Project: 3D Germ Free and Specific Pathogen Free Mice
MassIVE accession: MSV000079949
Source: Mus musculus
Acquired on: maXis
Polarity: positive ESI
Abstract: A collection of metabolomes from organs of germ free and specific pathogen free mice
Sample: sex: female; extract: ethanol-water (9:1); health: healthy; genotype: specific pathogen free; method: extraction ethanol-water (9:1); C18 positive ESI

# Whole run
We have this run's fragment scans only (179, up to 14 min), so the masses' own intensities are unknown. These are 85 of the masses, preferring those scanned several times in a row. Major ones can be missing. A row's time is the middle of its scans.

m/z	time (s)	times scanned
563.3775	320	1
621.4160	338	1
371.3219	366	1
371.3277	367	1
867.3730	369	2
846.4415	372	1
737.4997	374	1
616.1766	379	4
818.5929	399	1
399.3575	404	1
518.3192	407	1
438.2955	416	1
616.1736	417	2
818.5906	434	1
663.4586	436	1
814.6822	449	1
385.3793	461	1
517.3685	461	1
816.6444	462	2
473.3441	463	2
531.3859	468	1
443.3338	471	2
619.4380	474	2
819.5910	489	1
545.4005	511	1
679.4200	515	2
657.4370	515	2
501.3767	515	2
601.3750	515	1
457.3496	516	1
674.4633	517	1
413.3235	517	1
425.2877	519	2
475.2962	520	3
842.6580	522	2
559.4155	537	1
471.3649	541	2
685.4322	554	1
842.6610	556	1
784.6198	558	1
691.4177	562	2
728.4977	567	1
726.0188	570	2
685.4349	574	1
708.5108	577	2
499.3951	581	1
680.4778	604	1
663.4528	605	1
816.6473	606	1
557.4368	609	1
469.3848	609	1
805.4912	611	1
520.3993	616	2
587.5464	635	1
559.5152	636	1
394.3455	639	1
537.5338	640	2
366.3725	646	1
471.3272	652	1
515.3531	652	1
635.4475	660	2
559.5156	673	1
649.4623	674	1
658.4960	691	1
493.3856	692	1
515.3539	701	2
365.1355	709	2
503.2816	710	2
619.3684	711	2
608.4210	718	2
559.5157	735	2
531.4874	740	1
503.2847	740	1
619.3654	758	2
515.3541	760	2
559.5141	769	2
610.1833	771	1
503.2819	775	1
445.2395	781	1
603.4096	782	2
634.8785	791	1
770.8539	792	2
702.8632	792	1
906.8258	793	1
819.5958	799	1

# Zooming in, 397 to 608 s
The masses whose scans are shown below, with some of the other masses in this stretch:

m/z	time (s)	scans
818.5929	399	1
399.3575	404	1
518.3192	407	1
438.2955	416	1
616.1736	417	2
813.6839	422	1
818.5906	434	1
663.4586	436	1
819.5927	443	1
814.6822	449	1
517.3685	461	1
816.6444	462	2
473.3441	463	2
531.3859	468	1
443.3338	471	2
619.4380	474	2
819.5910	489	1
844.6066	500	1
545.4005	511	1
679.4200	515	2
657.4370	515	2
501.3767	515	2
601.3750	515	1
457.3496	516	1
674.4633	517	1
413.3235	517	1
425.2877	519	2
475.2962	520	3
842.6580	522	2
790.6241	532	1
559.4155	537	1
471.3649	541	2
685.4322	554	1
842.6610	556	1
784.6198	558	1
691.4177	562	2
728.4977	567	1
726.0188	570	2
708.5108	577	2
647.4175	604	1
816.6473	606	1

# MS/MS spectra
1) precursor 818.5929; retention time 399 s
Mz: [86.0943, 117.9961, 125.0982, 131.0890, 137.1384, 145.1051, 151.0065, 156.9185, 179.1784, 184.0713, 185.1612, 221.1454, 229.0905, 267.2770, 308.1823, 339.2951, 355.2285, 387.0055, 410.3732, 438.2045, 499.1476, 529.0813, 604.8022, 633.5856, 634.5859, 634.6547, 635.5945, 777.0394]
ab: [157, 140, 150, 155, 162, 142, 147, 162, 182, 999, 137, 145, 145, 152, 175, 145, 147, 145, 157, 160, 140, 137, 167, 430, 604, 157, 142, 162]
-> PS 38:1, C44H84NO10P, [M+H]+; phosphatidylserine by its class-specific fragments.
Peak formulas, by exact mass:
  635.5945 C41H79O4+ loss of C3H6NO6P
  634.5859 C37H81NO4P+ loss of C7H4O6
  633.5856 C41H77O4+ loss of C3H8NO6P
  355.2285 C23H31O3+
  179.1784 C13H23+

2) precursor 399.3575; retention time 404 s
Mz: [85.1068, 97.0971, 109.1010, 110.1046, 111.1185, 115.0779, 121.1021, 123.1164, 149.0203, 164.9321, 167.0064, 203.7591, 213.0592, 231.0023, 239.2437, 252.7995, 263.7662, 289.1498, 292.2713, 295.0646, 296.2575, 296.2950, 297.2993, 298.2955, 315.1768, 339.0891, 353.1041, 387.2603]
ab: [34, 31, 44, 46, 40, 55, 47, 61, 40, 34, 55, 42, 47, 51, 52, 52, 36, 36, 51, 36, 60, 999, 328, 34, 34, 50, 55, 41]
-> Ion C23H47N2O3+, likely [M+H]+ of C23H46N2O3; structure open. Confidence 0.96. Likely class: Carboxylic acids and derivatives.
Peak formulas, by exact mass:
  296.2950 C19H38NO+ loss of C4H9NO2
  296.2575 C18H34NO2+ loss of C5H13NO
  123.1164 C9H15+
  121.1021 C9H13+
  109.1010 C8H13+
Chance of each structure for C23H46N2O3 [M+H]+:
  pendecamaine, CCCCCCCCCCCCCCCC(=O)NCCC[N+](C)(C)CC(=O)[O-]: 0.50
  none of these: 0.50

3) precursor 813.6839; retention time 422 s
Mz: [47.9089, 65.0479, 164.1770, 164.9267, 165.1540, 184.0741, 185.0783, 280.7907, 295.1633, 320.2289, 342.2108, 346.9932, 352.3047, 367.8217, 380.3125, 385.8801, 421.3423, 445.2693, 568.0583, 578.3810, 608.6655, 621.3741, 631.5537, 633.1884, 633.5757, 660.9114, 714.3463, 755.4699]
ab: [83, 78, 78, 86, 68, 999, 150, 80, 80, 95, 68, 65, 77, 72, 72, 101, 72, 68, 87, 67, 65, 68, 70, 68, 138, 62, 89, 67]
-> SM 42:2;O2, C47H93N2O6P, [M+H]+; sphingomyelin by its class-specific fragments.
Peak formulas, by exact mass:
  631.5537 C36H76N2O4P+ loss of C11H18O2
  184.0741 C5H15NO4P+

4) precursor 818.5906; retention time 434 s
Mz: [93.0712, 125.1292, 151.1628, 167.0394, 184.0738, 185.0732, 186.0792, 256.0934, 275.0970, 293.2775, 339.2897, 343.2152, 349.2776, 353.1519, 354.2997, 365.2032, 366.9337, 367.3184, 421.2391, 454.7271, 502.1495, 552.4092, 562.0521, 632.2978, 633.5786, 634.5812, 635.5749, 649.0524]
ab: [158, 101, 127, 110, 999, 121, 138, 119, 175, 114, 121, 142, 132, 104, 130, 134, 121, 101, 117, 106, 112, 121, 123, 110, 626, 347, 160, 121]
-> PS 38:1, C44H84NO10P, [M+H]+; phosphatidylserine by its class-specific fragments.
Peak formulas, by exact mass:
  635.5749 C37H80O5P+ loss of C7H5NO5
  633.5786 C41H77O4+ loss of C3H8NO6P
  421.2391 C27H33O4+
  367.3184 C23H43O3+
  354.2997 C21H40NO3+
  349.2776 C25H35N+•
  343.2152 C21H29NO3+•
  339.2897 C21H39O3+
  256.0934 C8H19NO6P+

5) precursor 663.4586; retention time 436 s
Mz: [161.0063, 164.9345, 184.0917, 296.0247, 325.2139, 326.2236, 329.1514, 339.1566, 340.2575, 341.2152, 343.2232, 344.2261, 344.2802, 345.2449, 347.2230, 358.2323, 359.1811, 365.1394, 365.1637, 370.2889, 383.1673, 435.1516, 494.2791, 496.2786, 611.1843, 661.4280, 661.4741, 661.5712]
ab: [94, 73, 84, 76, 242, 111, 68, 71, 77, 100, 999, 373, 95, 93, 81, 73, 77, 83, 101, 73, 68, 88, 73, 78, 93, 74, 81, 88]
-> Composition C40H64NaO6+; not identified further. Confidence 0.96.
Peak formulas, by exact mass:
  347.2230 C21H31O4+
  343.2232 C20H32NaO3+
  339.1566 C19H24NaO4+
  325.2139 C20H30NaO2+
  161.0063 C3H6NaO6+

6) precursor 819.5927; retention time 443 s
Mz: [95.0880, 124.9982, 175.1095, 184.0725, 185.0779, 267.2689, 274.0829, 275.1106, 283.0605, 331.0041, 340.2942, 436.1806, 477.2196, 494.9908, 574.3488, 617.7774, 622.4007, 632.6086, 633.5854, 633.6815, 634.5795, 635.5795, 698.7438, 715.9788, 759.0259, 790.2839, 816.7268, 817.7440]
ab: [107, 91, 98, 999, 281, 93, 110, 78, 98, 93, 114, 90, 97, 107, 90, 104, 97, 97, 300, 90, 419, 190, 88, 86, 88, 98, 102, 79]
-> A weak lead: PS 38:1, C44H84NO10P, [M+H]+. What was isolated is the M+1 isotope of that ion. Confidence 0.64.

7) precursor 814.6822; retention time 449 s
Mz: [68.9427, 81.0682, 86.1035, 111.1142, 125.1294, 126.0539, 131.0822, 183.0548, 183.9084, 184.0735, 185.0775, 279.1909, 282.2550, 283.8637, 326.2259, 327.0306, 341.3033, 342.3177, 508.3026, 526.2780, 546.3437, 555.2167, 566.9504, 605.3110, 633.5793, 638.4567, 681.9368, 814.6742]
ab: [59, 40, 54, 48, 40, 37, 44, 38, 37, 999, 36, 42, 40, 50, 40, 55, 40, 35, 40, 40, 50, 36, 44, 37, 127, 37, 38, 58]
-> Ion formula probably C47H94N2O6P+. What was isolated is the M+1 isotope of that ion. Confidence 0.52.

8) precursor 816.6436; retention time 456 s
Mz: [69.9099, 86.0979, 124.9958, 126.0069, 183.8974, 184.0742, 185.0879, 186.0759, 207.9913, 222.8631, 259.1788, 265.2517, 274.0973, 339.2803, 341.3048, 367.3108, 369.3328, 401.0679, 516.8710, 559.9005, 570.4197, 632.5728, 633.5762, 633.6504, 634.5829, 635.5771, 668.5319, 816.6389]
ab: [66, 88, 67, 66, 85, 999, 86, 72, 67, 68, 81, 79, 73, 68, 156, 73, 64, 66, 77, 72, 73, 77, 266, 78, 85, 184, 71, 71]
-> Fragments are those of a phosphatidylcholine. Mass fits PC 38:1, C46H90NO8P, as [M+H]+.
Peak formulas, by exact mass:
  816.6389 C46H91NO8P+ precursor
  633.6504 C43H85O2+ loss of C3H6NO6P
  341.3048 C21H41O3+
  265.2517 C18H33O+
  184.0742 C5H15NO4P+

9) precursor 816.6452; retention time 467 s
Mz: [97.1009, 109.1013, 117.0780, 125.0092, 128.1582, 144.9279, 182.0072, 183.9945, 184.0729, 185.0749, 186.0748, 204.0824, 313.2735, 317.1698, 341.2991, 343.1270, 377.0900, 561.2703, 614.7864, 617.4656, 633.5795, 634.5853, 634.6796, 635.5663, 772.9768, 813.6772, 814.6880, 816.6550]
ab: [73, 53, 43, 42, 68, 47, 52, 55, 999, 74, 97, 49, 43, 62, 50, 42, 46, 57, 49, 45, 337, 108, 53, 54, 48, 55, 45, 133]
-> [M+H]+ of PC 38:1, C46H90NO8P (rule-based lipid annotation).
Peak formulas, by exact mass:
  816.6550 C46H91NO8P+ precursor
  633.5795 C41H77O4+ loss of C5H14NO4P
  313.2735 C19H37O3+
  184.0729 C5H15NO4P+
  182.0072 C7H4NO5+
  109.1013 C8H13+
  97.1009 C7H13+

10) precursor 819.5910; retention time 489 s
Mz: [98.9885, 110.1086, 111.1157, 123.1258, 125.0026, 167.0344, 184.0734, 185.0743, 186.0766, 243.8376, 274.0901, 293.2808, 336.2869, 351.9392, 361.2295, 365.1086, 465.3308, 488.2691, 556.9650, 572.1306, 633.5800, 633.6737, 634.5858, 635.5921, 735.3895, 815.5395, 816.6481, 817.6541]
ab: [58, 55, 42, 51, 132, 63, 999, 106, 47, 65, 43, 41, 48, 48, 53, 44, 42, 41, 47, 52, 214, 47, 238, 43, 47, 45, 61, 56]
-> Ion formula probably C44H85NO10P+. What was isolated is the M+1 isotope of that ion. Confidence 0.52.

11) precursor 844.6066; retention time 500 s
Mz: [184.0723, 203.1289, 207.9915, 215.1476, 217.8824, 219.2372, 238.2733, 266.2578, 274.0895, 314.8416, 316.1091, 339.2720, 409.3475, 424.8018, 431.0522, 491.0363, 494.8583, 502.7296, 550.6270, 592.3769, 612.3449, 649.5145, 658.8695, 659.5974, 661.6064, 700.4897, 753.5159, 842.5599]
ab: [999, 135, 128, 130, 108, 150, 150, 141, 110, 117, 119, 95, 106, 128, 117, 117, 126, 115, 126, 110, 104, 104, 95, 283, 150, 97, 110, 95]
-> A weak lead: PS 40:2, C46H86NO10P, [M+H]+. Confidence 0.57.
Peak formulas, by exact mass:
  700.4897 C38H71NO8P+ loss of C8H16O2
  659.5974 C43H79O4+ loss of C3H8NO6P
  550.6270 C38H80N+
  409.3475 C29H45O+
  316.1091 C17H19NO3P+
  207.9915 C9H5O4P+•
  203.1289 C10H19O4+
  184.0723 C5H15NO4P+

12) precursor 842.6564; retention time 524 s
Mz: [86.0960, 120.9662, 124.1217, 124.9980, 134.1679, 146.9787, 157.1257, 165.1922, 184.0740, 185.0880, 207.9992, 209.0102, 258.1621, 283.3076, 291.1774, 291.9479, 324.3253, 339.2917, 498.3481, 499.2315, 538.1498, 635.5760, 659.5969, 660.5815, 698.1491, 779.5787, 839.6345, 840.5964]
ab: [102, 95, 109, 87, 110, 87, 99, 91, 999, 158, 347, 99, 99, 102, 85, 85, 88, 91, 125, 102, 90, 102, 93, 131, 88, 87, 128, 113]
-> A weak lead: PC 40:2, C48H92NO8P, [M+H]+. A better scan would help confirm this. Confidence 0.66.
Peak formulas, by exact mass:
  659.5969 C43H79O4+ loss of C5H14NO4P
  635.5760 C37H80O5P+
  498.3481 C28H51O5P+•
  324.3253 C21H42NO+
  184.0740 C5H15NO4P+
  86.0960 C5H12N+

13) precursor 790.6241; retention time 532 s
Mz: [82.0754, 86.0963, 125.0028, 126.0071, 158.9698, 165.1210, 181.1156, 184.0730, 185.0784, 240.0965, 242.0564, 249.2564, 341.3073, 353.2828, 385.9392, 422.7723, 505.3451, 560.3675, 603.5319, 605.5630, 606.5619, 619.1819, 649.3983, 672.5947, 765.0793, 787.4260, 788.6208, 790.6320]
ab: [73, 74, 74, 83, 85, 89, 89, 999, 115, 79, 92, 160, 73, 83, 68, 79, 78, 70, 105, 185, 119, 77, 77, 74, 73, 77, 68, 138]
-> Small ions: 86.0963 C5H12N+.

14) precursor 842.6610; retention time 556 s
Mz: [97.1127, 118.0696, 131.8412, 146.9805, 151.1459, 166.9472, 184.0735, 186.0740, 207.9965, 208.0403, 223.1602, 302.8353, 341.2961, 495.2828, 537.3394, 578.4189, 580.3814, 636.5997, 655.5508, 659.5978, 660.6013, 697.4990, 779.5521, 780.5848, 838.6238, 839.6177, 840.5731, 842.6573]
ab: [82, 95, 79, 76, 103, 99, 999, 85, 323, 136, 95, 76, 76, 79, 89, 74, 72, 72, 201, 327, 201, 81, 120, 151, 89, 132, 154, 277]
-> Ion C48H93NO8P+, likely [M+H]+ of C48H92NO8P; structure open. Confidence 0.74.
Peak formulas, by exact mass:
  842.6573 C48H93NO8P+ precursor
  660.6013 C39H83NO4P+ loss of C9H10O4
  659.5978 C43H79O4+ loss of C5H14NO4P
  578.4189 C30H61NO7P+
  184.0735 C5H15NO4P+

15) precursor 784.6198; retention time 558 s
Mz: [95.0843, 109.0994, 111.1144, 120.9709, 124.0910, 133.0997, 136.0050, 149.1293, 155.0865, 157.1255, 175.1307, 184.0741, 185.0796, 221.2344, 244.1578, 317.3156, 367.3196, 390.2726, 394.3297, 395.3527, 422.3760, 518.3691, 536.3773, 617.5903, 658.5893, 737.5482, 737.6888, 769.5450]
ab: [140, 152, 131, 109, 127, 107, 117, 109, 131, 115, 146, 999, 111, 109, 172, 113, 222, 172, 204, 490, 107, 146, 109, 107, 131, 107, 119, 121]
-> Ion formula probably C45H87NO7P+. Confidence 0.57. Likely class: Glycerophospholipids.
Peak formulas, by exact mass:
  658.5893 C39H81NO4P+ loss of C6H6O3
  395.3527 C25H47O3+
  394.3297 C24H44NO3+
  367.3196 C23H43O3+
  184.0741 C5H15NO4P+
  155.0865 C12H11+

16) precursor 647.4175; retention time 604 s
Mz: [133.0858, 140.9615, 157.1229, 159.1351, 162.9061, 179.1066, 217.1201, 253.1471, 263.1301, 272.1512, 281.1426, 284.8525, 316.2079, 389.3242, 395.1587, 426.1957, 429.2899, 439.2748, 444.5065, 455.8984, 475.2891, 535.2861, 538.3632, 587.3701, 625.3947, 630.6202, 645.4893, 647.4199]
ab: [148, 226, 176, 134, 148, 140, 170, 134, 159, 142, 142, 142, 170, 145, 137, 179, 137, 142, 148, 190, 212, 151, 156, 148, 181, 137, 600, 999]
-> Small ions: 157.1229 C9H17O2+.

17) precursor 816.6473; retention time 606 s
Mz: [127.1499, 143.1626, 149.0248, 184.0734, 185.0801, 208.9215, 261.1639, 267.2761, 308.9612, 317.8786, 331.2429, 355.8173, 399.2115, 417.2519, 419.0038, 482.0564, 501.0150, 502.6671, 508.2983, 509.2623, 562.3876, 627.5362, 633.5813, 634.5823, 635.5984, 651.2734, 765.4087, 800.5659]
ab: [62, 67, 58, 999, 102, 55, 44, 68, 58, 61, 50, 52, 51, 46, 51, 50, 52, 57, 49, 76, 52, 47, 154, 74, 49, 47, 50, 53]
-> PC 38:1, C46H90NO8P, [M+H]+; phosphatidylcholine by its class-specific fragments.
Peak formulas, by exact mass:
  635.5984 C41H79O4+ loss of C5H12NO4P
  633.5813 C41H77O4+ loss of C5H14NO4P
  562.3876 C29H57NO7P+
  331.2429 C25H31+
  261.1639 C20H21+
  185.0801 C9H13O4+
  184.0734 C5H15NO4P+

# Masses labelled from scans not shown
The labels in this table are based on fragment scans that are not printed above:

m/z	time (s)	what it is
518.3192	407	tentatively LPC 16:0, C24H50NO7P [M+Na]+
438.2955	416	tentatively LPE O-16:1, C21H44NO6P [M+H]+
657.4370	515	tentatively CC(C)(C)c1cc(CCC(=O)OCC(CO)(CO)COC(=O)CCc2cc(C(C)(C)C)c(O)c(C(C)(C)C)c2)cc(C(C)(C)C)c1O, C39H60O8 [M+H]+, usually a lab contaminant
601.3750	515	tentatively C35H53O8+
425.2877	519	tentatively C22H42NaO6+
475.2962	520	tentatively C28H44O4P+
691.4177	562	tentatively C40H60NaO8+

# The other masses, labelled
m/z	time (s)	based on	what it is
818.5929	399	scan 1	PS 38:1, C44H84NO10P [M+H]+
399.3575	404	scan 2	probably C23H46N2O3 [M+H]+
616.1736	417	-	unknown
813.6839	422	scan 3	SM 42:2;O2, C47H93N2O6P [M+H]+
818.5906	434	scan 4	PS 38:1, C44H84NO10P [M+H]+
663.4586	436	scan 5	C40H64NaO6+
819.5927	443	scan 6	perhaps an isotope peak of C44H85NO10P+
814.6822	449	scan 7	perhaps an isotope peak of C47H94N2O6P+
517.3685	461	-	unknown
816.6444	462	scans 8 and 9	PC 38:1, C46H90NO8P [M+H]+
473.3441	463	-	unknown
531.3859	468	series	probably an ethoxylated polymer, in a series with steps of C2H4O
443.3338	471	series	probably an ethoxylated polymer, in a series with steps of C2H4O
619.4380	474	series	probably an ethoxylated polymer, in a series with steps of C2H4O
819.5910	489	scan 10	perhaps an isotope peak of C44H85NO10P+
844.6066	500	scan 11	tentatively PS 40:2, C46H86NO10P [M+H]+
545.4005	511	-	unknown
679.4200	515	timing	probably [M+Na]+ of the molecule that gives 657.4370 (C39H60O8), usually a lab contaminant
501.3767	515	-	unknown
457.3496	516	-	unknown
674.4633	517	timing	probably [M+NH4]+ of the molecule that gives 657.4370 (C39H60O8), usually a lab contaminant
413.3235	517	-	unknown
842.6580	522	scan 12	tentatively PC 40:2, C48H92NO8P [M+H]+
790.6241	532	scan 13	unknown
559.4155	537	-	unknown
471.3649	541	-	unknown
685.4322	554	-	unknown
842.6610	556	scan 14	probably C48H92NO8P [M+H]+
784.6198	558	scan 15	tentatively C45H87NO7P+
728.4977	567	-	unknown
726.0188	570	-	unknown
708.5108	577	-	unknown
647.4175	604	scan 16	unknown
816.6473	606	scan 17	PC 38:1, C46H90NO8P [M+H]+

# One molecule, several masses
- At 515 s, 3 masses probably come from one molecule, tentatively CC(C)(C)c1cc(CCC(=O)OCC(CO)(CO)COC(=O)CCc2cc(C(C)(C)C)c(O)c(C(C)(C)C)c2)cc(C(C)(C)C)c1O (C39H60O8), usually a lab contaminant: 657.4370 [M+H]+, 679.4200 [M+Na]+ and 674.4633 [M+NH4]+.